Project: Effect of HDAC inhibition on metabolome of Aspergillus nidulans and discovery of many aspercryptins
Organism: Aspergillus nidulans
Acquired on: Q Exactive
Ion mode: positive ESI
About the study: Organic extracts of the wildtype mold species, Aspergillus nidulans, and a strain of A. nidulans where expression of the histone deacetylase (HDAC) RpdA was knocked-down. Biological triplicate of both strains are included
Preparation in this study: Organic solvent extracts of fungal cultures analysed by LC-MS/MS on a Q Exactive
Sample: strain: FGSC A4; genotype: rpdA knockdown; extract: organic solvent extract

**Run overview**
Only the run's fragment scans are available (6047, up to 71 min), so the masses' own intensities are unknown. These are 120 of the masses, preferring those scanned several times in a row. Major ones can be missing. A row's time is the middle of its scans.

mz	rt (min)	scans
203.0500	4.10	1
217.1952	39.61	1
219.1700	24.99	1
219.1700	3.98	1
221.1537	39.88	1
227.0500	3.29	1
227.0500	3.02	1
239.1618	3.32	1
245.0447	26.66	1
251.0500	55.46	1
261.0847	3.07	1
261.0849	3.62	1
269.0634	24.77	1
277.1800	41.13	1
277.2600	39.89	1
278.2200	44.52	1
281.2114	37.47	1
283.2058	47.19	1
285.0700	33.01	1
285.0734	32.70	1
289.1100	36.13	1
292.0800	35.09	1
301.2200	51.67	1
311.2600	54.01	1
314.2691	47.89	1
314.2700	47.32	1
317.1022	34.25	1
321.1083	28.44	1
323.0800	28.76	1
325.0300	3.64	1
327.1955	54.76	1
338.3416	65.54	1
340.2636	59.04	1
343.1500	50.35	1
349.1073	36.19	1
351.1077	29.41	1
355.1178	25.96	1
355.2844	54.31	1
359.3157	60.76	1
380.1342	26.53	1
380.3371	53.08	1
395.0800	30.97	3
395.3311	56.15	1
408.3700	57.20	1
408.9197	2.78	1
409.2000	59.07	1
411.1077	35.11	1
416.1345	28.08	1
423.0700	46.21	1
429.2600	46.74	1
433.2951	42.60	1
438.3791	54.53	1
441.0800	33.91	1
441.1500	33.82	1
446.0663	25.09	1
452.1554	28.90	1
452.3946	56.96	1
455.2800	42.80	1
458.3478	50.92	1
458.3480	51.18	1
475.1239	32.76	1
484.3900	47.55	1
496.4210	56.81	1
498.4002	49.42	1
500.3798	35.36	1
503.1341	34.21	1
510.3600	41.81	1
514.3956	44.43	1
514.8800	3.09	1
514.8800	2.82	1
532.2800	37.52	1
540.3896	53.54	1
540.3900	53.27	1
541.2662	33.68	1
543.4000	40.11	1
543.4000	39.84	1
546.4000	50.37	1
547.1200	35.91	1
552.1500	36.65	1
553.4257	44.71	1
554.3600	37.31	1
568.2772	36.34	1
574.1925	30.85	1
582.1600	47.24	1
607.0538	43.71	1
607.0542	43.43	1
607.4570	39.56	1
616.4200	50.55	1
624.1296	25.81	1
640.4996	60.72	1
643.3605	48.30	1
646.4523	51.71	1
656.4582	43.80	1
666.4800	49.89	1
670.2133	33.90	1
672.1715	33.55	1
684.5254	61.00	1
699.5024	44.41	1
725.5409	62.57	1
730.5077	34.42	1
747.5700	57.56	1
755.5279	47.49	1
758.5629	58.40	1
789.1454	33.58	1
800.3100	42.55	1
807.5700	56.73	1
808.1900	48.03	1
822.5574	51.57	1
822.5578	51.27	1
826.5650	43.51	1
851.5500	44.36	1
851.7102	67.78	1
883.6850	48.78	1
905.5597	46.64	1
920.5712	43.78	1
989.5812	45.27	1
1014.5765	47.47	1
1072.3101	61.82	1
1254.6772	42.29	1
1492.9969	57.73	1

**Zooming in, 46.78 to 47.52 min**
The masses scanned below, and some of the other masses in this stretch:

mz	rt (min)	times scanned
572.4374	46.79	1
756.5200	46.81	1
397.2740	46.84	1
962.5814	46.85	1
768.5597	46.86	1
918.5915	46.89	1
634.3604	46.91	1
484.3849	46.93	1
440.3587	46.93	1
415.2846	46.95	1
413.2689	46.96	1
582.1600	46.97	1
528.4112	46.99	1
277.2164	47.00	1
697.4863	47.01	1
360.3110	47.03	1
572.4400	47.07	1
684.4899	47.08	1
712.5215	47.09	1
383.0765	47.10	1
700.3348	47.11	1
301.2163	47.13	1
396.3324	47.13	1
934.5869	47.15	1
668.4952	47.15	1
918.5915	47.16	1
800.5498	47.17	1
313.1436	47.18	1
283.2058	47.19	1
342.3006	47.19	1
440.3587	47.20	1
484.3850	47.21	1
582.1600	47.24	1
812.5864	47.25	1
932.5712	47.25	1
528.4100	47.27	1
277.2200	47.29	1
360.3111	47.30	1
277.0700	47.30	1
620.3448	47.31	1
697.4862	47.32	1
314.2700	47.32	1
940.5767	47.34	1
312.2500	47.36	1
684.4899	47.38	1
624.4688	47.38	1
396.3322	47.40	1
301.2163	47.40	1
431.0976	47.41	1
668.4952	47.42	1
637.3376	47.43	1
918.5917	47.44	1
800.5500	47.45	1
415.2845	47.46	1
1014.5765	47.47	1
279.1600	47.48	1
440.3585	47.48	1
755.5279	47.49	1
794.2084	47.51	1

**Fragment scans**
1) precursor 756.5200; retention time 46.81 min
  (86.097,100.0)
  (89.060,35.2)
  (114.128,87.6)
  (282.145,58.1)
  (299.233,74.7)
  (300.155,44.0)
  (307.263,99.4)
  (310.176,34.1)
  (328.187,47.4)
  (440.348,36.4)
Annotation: By mass alone: 114.128 C7H16N+, 89.060 C4H9O2+, 86.097 C5H12N+. Commonly read as 89.060 (polyethylene glycol unit), 86.097 (leucine or isoleucine immonium), though other structures fit.

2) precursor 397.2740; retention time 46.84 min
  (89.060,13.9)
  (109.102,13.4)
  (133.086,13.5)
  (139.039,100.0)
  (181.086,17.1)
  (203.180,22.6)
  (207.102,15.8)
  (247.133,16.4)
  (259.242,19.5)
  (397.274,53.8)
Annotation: Ion formula C26H37O3+; adduct and structure open. Estimated probability 1.00.
Peaks:
- 109.102 = C8H13+
- 139.039 = C7H7O3+
- 181.086 = C10H13O3+
- 203.180 = C15H23+
- 207.102 = C12H15O3+
- 247.133 = C15H19O3+
- 259.242 = C19H31+
- 397.274 = C26H37O3+ (precursor)

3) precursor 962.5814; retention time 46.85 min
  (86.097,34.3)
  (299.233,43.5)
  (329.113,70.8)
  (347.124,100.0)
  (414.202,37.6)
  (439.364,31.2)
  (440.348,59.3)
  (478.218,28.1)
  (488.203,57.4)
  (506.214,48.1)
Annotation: By mass alone: 86.097 C5H12N+. Commonly read as 86.097 (leucine or isoleucine immonium), though other structures fit.

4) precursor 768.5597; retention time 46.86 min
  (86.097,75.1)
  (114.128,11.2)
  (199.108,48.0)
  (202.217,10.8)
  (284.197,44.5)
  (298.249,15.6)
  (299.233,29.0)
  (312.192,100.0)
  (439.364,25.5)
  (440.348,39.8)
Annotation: By mass alone: 114.128 C7H16N+, 86.097 C5H12N+. Commonly read as 86.097 (leucine or isoleucine immonium), though other structures fit.

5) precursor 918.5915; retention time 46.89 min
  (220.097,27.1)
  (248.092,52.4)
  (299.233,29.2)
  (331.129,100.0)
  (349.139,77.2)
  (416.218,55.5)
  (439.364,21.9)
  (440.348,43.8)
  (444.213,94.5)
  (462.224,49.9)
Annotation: No confident match or formula.

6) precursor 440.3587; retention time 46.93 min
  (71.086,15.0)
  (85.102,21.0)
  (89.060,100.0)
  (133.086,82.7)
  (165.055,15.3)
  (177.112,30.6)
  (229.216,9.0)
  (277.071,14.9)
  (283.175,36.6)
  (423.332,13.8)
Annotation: Ion C22H50NO7+, likely [M+NH4]+ of C22H46O7; structure open. Estimated probability 0.97. Likely class: Organooxygen compounds.
Peaks:
- 71.086 = C5H11+
- 85.102 = C6H13+
- 89.060 = C4H9O2+
- 133.086 = C6H13O3+
- 177.112 = C8H17O4+
- 229.216 = C14H29O2+
- 283.175 = C12H27O7+
- 423.332 = C22H47O7+ (NH3 lost)
Chance of each structure for C22H46O7 [M+NH4]+:
- CCCCCCCCCCOCCOCCOCCOCCOCCOCCO, p=0.52
- CC(C)CCCCCCCOCCOCCOCCOCCOCCOCCO, p=0.06
- none of these, p=0.42

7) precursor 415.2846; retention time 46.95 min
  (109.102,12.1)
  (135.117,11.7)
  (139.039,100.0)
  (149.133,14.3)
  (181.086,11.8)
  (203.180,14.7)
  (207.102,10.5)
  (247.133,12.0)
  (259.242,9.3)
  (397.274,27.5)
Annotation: Ion formula C26H39O4+; adduct and structure open. Estimated probability 1.00.
Peaks:
- 109.102 = C8H13+
- 135.117 = C10H15+
- 139.039 = C7H7O3+
- 149.133 = C11H17+
- 181.086 = C10H13O3+
- 203.180 = C15H23+
- 207.102 = C12H15O3+
- 247.133 = C15H19O3+
- 259.242 = C19H31+
- 397.274 = C26H37O3+ (H2O lost)

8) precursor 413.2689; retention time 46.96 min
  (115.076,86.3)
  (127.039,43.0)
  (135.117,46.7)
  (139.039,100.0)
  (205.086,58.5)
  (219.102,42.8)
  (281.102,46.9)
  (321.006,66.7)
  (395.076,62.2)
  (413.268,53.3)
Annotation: Ion formula C26H37O4+; adduct and structure open. Estimated probability 0.94.
Peaks:
- 115.076 = C6H11O2+
- 127.039 = C6H7O3+
- 135.117 = C10H15+
- 139.039 = C7H7O3+
- 205.086 = C12H13O3+
- 219.102 = C13H15O3+
- 413.268 = C26H37O4+ (precursor)

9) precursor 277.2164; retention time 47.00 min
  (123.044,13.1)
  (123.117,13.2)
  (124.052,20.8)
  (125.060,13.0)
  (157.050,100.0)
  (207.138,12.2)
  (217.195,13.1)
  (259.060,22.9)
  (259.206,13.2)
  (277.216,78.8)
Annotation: Ion formula C18H29O2+; adduct and structure open. May be an in-source fragment.

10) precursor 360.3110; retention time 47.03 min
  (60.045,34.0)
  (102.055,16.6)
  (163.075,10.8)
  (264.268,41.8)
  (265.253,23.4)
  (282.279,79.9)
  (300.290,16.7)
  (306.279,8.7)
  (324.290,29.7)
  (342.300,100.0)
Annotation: Lipid Cer 20:0;O3 (C20H41NO4, [M+H]+); chains and positions are not fixed.

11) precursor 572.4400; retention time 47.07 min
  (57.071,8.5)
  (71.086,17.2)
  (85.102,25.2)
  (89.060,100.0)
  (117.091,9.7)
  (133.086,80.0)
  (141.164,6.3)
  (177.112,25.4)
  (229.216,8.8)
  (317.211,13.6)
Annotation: Tentatively CCCCCCCCCCOCCOCCOCCOCCOCCOCCOCCOCCOCCO or a related isomer (C28H58O10, [M+NH4]+). Estimated probability 0.53. Likely class: Organooxygen compounds.
Peaks:
- 57.071 = C4H9+
- 71.086 = C5H11+
- 85.102 = C6H13+
- 89.060 = C4H9O2+
- 117.091 = C6H13O2+
- 133.086 = C6H13O3+
- 141.164 = C10H21+
- 177.112 = C8H17O4+
- 229.216 = C14H29O2+

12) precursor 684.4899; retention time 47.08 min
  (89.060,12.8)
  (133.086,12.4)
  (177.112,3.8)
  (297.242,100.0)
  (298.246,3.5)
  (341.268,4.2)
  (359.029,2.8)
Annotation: Ion C34H70NO12+, likely [M+NH4]+ of C34H66O12; structure open. Estimated probability 0.86.
Peaks:
- 89.060 = C4H9O2+
- 133.086 = C6H13O3+
- 297.242 = C18H33O3+

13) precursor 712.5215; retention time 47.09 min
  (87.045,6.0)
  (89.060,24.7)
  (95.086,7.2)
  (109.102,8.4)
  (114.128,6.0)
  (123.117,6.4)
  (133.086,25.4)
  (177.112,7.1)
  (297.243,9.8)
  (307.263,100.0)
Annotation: Ion C36H74NO12+, likely [M+NH4]+ of C36H70O12; structure open.

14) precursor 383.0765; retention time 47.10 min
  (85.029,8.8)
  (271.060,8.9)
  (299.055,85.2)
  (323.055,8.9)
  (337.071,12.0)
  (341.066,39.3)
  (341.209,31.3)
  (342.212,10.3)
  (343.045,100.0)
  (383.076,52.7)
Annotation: Ion C20H15O8+, likely [M+H]+ of C20H14O8; structure open.

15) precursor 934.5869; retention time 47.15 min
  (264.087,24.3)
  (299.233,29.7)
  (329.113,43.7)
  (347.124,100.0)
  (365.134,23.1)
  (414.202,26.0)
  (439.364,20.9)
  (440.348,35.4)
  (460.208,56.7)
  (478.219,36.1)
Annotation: Tentatively Aspercryptin, CCCCCCCCCCC(CO)NC(=O)C(CC(N)=O)NC(=O)C(CCCCCC)NC(=O)C(NC(=O)C(NC(=O)C(CO)N1Cc2c(cc(O)c(C)c2OC)C1=O)C(C)O)C(C)CC or a related isomer (C47H79N7O12, [M+H]+). Estimated probability 0.63. Likely class: Carboxylic acids and derivatives.
Peaks:
- 264.087 = C13H14NO5+
- 299.233 = C16H31N2O3+
- 440.348 = C22H44N6O3+•

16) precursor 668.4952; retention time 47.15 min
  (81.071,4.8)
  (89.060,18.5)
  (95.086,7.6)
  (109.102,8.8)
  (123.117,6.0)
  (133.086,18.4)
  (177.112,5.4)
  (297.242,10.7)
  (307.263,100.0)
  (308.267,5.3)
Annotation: Ion C34H70NO11+, likely [M+NH4]+ of C34H66O11; structure open.

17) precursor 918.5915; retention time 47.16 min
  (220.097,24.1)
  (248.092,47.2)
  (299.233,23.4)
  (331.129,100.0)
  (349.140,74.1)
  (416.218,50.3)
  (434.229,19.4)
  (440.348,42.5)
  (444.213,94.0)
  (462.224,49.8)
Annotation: Unassigned.

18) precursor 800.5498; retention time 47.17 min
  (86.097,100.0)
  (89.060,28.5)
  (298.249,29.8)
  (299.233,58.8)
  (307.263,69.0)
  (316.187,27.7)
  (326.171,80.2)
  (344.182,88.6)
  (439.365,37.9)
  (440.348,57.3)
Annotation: By mass alone: 89.060 C4H9O2+, 86.097 C5H12N+. Commonly read as 89.060 (polyethylene glycol unit), though other structures fit.

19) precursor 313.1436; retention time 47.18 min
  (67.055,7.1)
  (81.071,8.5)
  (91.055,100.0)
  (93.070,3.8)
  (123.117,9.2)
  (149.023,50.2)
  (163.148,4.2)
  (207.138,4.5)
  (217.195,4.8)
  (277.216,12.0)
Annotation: [M+H]+ of C19H20O4: Benzyl butyl phthalate, CCCCOC(=O)c1ccccc1C(=O)OCc1ccccc1, or an isomer much like it. Estimated probability 0.91. Likely class: Benzene and substituted derivatives.
Peaks:
- 67.055 = C5H7+
- 81.071 = C6H9+
- 91.055 = C7H7+
- 123.117 = C9H15+
- 149.023 = C8H5O3+
Chance of each structure for C19H20O4 [M+H]+:
- Benzyl butyl phthalate, CCCCOC(=O)c1ccccc1C(=O)OCc1ccccc1, p=0.44
- none of these, p=0.56

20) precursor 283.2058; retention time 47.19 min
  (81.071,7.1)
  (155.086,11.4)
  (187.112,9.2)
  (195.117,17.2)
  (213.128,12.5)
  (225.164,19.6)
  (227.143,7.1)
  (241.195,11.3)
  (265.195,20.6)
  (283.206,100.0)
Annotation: Ion formula C20H27O+; adduct and structure open. Estimated probability 1.00.
Peaks:
- 81.071 = C6H9+
- 155.086 = C12H11+
- 187.112 = C13H15O+ (C7H12 lost)
- 195.117 = C15H15+ (C5H12O lost)
- 213.128 = C15H17O+ (C5H10 lost)
- 225.164 = C17H21+ (C3H6O lost)
- 227.143 = C16H19O+ (C4H8 lost)
- 241.195 = C18H25+ (C2H2O lost)
- 265.195 = C20H25+ (H2O lost)
- 283.206 = C20H27O+ (precursor)

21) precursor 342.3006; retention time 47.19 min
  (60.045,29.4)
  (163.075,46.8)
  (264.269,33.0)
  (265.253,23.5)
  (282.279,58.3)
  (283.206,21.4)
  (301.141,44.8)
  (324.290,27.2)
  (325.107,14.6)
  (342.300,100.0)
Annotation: Ion formula C20H40NO3+; adduct and structure open. Estimated probability 0.99.
Peaks:
- 60.045 = C2H6NO+
- 264.269 = C18H34N+ (C2H6O3 lost)
- 265.253 = C18H33O+ (C2H7NO2 lost)
- 282.279 = C18H36NO+ (C2H4O2 lost)
- 324.290 = C20H38NO2+ (H2O lost)
- 342.300 = C20H40NO3+ (precursor)

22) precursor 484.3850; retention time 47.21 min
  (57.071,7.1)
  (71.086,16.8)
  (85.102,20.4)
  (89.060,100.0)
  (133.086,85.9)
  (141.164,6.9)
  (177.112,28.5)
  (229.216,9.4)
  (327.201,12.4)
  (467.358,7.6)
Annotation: Tentatively CCCCCCCCCCOCCOCCOCCOCCOCCOCCOCCO or a related isomer (C24H50O8, [M+NH4]+). Estimated probability 0.67. Likely class: Organooxygen compounds.
Peaks:
- 57.071 = C4H9+
- 71.086 = C5H11+
- 85.102 = C6H13+
- 89.060 = C4H9O2+
- 133.086 = C6H13O3+
- 141.164 = C10H21+
- 177.112 = C8H17O4+
- 229.216 = C14H29O2+
- 327.201 = C14H31O8+
- 467.358 = C24H51O8+ (NH3 lost)

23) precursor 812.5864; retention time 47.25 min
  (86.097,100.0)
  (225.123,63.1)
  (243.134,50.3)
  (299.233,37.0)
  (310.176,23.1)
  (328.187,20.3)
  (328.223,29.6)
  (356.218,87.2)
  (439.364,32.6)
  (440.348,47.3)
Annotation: By mass alone: 86.097 C5H12N+.

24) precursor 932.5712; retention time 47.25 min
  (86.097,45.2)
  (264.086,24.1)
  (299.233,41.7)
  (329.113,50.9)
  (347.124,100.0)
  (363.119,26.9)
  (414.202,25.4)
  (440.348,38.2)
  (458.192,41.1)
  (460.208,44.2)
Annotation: By mass alone: 86.097 C5H12N+. Commonly read as 86.097 (leucine or isoleucine immonium), though other structures fit.

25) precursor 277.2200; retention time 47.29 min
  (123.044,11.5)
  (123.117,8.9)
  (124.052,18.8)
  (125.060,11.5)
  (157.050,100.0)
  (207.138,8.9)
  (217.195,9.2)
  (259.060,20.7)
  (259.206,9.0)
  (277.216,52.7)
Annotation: No confident match or formula.

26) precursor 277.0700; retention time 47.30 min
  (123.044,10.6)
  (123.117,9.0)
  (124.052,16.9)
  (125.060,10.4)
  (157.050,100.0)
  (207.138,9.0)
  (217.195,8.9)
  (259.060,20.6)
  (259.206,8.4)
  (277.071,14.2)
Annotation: Losses from the precursor: H2O to 259.060. Candidate ion formulas, none certain: C14H13O6+, score 0.89. The first would be C14H12O6 as [M+H]+. If C14H13O6+: fragments: 259.060 C14H11O5+, 157.050 C7H9O4+, 125.060 C7H9O2+, 123.044 C7H7O2+.

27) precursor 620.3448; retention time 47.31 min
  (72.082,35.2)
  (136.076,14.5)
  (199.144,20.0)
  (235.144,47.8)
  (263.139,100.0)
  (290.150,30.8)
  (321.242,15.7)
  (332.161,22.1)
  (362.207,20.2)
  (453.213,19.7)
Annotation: Ion C34H46N5O6+, likely [M+H]+ of C34H45N5O6; structure open. Estimated probability 0.82. Likely class: Carboxylic acids and derivatives.
Peaks:
- 72.082 = C4H10N+
- 136.076 = C8H10NO+
- 199.144 = C10H19N2O2+
- 235.144 = C13H19N2O2+
- 263.139 = C14H19N2O3+
- 290.150 = C15H20N3O3+
- 332.161 = C17H22N3O4+
- 362.207 = C19H28N3O4+
- 453.213 = C24H29N4O5+
Chance of each structure for C34H45N5O6 [M+H]+:
- C=CC(C)(C)Nc1ccccc1C(=O)CC1NC(=O)C(C(C)C)NC(=O)C(C(C)C)NC(=O)C(Cc2ccc(O)cc2)NC1=O (in silico), p=0.12
- none of these, p=0.88

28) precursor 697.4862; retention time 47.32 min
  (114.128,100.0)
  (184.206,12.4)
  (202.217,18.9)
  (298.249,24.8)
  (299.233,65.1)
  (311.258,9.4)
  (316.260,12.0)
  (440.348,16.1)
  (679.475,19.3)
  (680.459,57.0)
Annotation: Ion formula probably C35H65N6O8+. Estimated probability 0.59.
Peaks:
- 114.128 = C7H16N+
- 184.206 = C12H26N+
- 202.217 = C12H28NO+
- 299.233 = C16H31N2O3+
- 316.260 = C16H34N3O3+
- 440.348 = C22H44N6O3+•
- 679.475 = C35H63N6O7+ (H2O lost)
- 680.459 = C35H62N5O8+ (NH3 lost)

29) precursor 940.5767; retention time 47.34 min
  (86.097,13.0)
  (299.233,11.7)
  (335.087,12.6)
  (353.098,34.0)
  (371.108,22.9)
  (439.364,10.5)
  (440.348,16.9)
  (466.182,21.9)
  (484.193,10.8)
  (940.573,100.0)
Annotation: By mass alone: 86.097 C5H12N+. Commonly read as 86.097 (leucine or isoleucine immonium), though other structures fit.

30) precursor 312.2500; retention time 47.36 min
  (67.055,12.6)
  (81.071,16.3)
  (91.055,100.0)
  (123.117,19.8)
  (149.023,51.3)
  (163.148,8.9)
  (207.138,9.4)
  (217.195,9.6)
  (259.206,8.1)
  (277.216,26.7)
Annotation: By mass alone: 91.055 C7H7+, 81.071 C6H9+, 67.055 C5H7+. Commonly read as 91.055 (benzyl or tropylium), though other structures fit.

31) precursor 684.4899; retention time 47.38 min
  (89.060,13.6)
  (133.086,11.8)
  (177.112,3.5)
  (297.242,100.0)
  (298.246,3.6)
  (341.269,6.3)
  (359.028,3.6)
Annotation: Ion C34H70NO12+, likely [M+NH4]+ of C34H66O12; structure open. Estimated probability 0.86.
Peaks:
- 89.060 = C4H9O2+
- 133.086 = C6H13O3+
- 297.242 = C18H33O3+
- 341.269 = C20H37O4+

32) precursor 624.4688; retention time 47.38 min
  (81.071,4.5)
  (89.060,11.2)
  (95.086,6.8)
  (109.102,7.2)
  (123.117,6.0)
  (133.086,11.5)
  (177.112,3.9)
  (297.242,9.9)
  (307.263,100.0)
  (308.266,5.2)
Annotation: Ion C32H66NO10+, likely [M+NH4]+ of C32H62O10; structure open.

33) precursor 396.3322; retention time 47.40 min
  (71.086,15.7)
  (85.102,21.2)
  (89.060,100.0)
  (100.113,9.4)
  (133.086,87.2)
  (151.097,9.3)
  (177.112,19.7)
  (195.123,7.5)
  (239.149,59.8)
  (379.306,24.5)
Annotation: Ion C20H46NO6+, likely [M+NH4]+ of C20H42O6; structure open. Estimated probability 0.98. Likely class: Organooxygen compounds.
Peaks:
- 71.086 = C5H11+
- 85.102 = C6H13+
- 89.060 = C4H9O2+
- 133.086 = C6H13O3+
- 151.097 = C6H15O4+
- 177.112 = C8H17O4+
- 195.123 = C8H19O5+
- 239.149 = C10H23O6+
- 379.306 = C20H43O6+ (NH3 lost)
Chance of each structure for C20H42O6 [M+NH4]+:
- 2-[2-[2-[2-(2-decoxyethoxy)ethoxy]ethoxy]ethoxy]ethanol, CCCCCCCCCCOCCOCCOCCOCCOCCO, p=0.52
- CCCCC(C)CCCCOCCOCCOCCOCCOCCO, p=0.06
- CCCCCCC(C)CCOCCOCCOCCOCCOCCO, p=0.05
- CC(C)CCCCCCCOCCOCCOCCOCCOCCO, p=0.04
- CCCCCC(C)CCCOCCOCCOCCOCCOCCO, p=0.04
- none of these, p=0.29

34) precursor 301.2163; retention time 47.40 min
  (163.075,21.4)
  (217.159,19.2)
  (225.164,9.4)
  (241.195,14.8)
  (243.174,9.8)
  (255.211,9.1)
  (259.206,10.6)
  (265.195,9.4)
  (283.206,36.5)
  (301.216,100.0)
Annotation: Ion formula C20H29O2+; adduct and structure open. Estimated probability 1.00.
Peaks:
- 163.075 = C10H11O2+
- 217.159 = C15H21O+ (C5H8O lost)
- 225.164 = C17H21+ (C3H8O2 lost)
- 241.195 = C18H25+ (C2H4O2 lost)
- 243.174 = C17H23O+ (C3H6O lost)
- 255.211 = C19H27+ (CH2O2 lost)
- 259.206 = C18H27O+ (C2H2O lost)
- 265.195 = C20H25+ (2 H2O lost)
- 283.206 = C20H27O+ (H2O lost)
- 301.216 = C20H29O2+ (precursor)

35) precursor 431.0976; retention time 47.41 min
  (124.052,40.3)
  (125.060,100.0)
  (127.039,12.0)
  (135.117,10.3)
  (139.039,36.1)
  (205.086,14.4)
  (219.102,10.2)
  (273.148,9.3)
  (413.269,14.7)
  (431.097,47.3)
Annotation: Ion formula probably C21H19O10+. Estimated probability 0.82.
Peaks:
- 124.052 = C7H8O2+•
- 125.060 = C7H9O2+
- 127.039 = C6H7O3+
- 139.039 = C7H7O3+
- 205.086 = C12H13O3+
- 219.102 = C13H15O3+
- 431.097 = C21H19O10+ (precursor)

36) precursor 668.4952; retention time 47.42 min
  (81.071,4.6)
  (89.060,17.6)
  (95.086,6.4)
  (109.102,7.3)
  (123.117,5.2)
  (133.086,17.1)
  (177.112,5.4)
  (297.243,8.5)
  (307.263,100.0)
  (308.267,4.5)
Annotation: Ion C34H70NO11+, likely [M+NH4]+ of C34H66O11; structure open. Estimated probability 0.72.
Peaks:
- 81.071 = C6H9+
- 89.060 = C4H9O2+
- 95.086 = C7H11+
- 109.102 = C8H13+
- 123.117 = C9H15+
- 133.086 = C6H13O3+
- 177.112 = C8H17O4+
- 297.243 = C18H33O3+
- 307.263 = C20H35O2+
Chance of each structure for C34H66O11 [M+NH4]+:
- CCCCCCC(O)CC=CCCCCCCCC(=O)OCCOCCOCCOCCOCCOCCOCCOCCO (in silico), p=0.12
- none of these, p=0.88

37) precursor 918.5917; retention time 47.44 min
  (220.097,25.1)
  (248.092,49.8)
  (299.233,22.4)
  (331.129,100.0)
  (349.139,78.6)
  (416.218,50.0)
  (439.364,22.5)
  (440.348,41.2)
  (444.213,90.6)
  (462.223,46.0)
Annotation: Not annotated.

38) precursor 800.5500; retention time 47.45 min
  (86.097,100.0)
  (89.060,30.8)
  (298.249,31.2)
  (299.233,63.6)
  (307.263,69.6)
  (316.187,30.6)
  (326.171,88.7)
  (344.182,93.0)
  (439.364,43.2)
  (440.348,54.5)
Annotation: By mass alone: 89.060 C4H9O2+, 86.097 C5H12N+. Commonly read as 89.060 (polyethylene glycol unit), though other structures fit.

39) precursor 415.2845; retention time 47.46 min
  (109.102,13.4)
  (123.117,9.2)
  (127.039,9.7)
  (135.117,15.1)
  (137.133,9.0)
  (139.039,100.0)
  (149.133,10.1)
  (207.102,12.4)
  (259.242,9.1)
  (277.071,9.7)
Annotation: Ion formula C26H39O4+; adduct and structure open. Estimated probability 1.00.
Peaks:
- 109.102 = C8H13+
- 123.117 = C9H15+
- 127.039 = C6H7O3+
- 135.117 = C10H15+
- 137.133 = C10H17+
- 139.039 = C7H7O3+
- 149.133 = C11H17+
- 207.102 = C12H15O3+
- 259.242 = C19H31+

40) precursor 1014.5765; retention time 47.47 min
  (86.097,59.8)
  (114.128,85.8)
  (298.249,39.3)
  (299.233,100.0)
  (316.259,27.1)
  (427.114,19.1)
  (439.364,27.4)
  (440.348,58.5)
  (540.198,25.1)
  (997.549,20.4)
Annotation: By mass alone: 114.128 C7H16N+, 86.097 C5H12N+. Commonly read as 86.097 (leucine or isoleucine immonium), though other structures fit.

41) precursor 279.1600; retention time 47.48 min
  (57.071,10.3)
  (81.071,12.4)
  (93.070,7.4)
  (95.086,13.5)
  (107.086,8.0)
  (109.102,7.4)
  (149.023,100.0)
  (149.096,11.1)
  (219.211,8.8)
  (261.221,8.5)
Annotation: Ion C16H23O4+, likely [M+H]+ of C16H22O4; structure open. Estimated probability 1.00. Likely class: Benzene and substituted derivatives.
Peaks:
- 57.071 = C4H9+
- 81.071 = C6H9+
- 93.070 = C7H9+
- 95.086 = C7H11+
- 107.086 = C8H11+
- 109.102 = C8H13+
- 149.023 = C8H5O3+
- 149.096 = C10H13O+
Chance of each structure for C16H22O4 [M+H]+:
- Dibutyl phthalate, CCCCOC(=O)c1ccccc1C(=O)OCCCC, p=0.16
- Diisobutyl phthalate, CC(C)COC(=O)c1ccccc1C(=O)OCC(C)C, p=0.06
- Di-tert-butyl phthalate, CC(C)(C)OC(=O)c1ccccc1C(=O)OC(C)(C)C, p=0.03
- bis(2-methylpropyl) benzene-1,4-dicarboxylate, CC(C)COC(=O)c1ccc(C(=O)OCC(C)C)cc1, p=0.03
- Octyl hydrogen phthalate, CCCCCCCCOC(=O)c1ccccc1C(=O)O, p=0.03
- none of these, p=0.69

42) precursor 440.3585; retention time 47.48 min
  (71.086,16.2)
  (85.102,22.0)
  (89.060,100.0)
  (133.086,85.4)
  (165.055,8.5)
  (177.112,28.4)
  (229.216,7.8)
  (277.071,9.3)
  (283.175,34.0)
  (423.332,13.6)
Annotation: Ion C22H50NO7+, likely [M+NH4]+ of C22H46O7; structure open. Estimated probability 0.97. Likely class: Organooxygen compounds.
Peaks:
- 71.086 = C5H11+
- 85.102 = C6H13+
- 89.060 = C4H9O2+
- 133.086 = C6H13O3+
- 177.112 = C8H17O4+
- 229.216 = C14H29O2+
- 283.175 = C12H27O7+
- 423.332 = C22H47O7+ (NH3 lost)
Chance of each structure for C22H46O7 [M+NH4]+:
- CCCCCCCCCCOCCOCCOCCOCCOCCOCCO, p=0.45
- CC(C)CCCCCCCOCCOCCOCCOCCOCCOCCO, p=0.06
- none of these, p=0.49

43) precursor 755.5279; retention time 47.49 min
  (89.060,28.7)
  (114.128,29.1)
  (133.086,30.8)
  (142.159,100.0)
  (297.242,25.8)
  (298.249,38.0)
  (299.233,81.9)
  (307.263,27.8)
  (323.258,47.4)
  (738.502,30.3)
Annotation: Losses from the precursor: NH3 to 738.502. By mass alone: 142.159 C9H20N+, 133.086 C6H13O3+, 114.128 C7H16N+, 89.060 C4H9O2+. Commonly read as 133.086 (polyethylene glycol unit), 89.060 (polyethylene glycol unit), though other structures fit.

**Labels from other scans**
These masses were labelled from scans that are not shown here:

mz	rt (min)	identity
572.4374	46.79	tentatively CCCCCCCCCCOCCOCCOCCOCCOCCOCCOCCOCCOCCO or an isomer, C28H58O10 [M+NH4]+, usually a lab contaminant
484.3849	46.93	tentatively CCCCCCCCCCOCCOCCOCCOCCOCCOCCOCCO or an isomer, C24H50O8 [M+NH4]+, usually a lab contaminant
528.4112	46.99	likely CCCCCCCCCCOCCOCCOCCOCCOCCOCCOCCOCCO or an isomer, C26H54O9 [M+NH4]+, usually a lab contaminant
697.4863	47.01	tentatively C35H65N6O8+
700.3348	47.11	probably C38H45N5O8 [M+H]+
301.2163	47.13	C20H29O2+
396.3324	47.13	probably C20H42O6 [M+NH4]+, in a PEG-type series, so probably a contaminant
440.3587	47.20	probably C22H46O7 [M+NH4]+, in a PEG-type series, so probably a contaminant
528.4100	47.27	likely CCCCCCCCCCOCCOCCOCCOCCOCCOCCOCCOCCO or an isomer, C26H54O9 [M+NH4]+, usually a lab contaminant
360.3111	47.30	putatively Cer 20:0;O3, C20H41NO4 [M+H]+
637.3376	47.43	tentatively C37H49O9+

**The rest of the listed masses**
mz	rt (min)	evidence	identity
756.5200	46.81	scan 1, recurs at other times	unassigned (perhaps background, or a peak's tail)
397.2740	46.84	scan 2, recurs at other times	C26H37O3+ (perhaps background, or a peak's tail)
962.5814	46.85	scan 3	unassigned
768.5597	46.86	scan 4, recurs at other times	unassigned (perhaps background, or a peak's tail)
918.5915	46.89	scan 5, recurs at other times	unassigned (perhaps background, or a peak's tail)
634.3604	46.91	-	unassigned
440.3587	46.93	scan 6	probably C22H46O7 [M+NH4]+, in a PEG-type series, so probably a contaminant
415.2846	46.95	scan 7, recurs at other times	C26H39O4+ (perhaps background, or a peak's tail)
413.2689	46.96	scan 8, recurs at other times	C26H37O4+ (perhaps background, or a peak's tail)
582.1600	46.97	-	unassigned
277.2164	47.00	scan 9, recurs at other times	probably C18H29O2+ (perhaps background, or a peak's tail)
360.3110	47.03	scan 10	likely Cer 20:0;O3, C20H41NO4 [M+H]+
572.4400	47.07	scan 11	tentatively CCCCCCCCCCOCCOCCOCCOCCOCCOCCOCCOCCOCCO or an isomer, C28H58O10 [M+NH4]+, usually a lab contaminant
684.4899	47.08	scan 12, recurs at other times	probably C34H66O12 [M+NH4]+ (perhaps background, or a peak's tail)
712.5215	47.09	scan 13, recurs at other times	probably C36H70O12 [M+NH4]+ (perhaps background, or a peak's tail)
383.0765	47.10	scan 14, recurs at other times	probably C20H14O8 [M+H]+ (perhaps background, or a peak's tail)
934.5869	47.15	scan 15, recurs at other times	tentatively Aspercryptin or an isomer, C47H79N7O12 [M+H]+ (perhaps background, or a peak's tail)
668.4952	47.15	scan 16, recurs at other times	probably C34H66O11 [M+NH4]+ (perhaps background, or a peak's tail)
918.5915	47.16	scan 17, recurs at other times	unassigned (perhaps background, or a peak's tail)
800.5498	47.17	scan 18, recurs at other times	unassigned (perhaps background, or a peak's tail)
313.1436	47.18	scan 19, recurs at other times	Benzyl butyl phthalate or an isomer, C19H20O4 [M+H]+, usually a lab contaminant (perhaps background, or a peak's tail)
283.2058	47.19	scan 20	C20H27O+
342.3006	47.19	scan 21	C20H40NO3+
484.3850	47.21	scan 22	tentatively CCCCCCCCCCOCCOCCOCCOCCOCCOCCOCCO or an isomer, C24H50O8 [M+NH4]+, usually a lab contaminant
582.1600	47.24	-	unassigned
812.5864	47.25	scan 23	unassigned
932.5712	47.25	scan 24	unassigned
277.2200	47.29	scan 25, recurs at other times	unassigned (perhaps background, or a peak's tail)
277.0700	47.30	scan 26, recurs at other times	unassigned (perhaps background, or a peak's tail)
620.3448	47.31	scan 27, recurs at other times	probably C34H45N5O6 [M+H]+ (perhaps background, or a peak's tail)
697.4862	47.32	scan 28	tentatively C35H65N6O8+
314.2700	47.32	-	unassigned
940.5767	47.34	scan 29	unassigned
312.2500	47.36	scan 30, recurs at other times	unassigned (perhaps background, or a peak's tail)
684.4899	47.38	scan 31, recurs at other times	probably C34H66O12 [M+NH4]+ (perhaps background, or a peak's tail)
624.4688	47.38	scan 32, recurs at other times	probably C32H62O10 [M+NH4]+ (perhaps background, or a peak's tail)
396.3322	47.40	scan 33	probably C20H42O6 [M+NH4]+, in a PEG-type series, so probably a contaminant
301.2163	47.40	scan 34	C20H29O2+
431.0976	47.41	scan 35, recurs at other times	tentatively C21H19O10+ (perhaps background, or a peak's tail)
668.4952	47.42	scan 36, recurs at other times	probably C34H66O11 [M+NH4]+ (perhaps background, or a peak's tail)
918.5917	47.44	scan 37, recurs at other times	unassigned (perhaps background, or a peak's tail)
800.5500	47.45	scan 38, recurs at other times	unassigned (perhaps background, or a peak's tail)
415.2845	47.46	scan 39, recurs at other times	C26H39O4+ (perhaps background, or a peak's tail)
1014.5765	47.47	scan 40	unassigned
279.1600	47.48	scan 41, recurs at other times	probably C16H22O4 [M+H]+ (perhaps background, or a peak's tail)
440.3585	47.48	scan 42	probably C22H46O7 [M+NH4]+, in a PEG-type series, so probably a contaminant
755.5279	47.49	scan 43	unassigned
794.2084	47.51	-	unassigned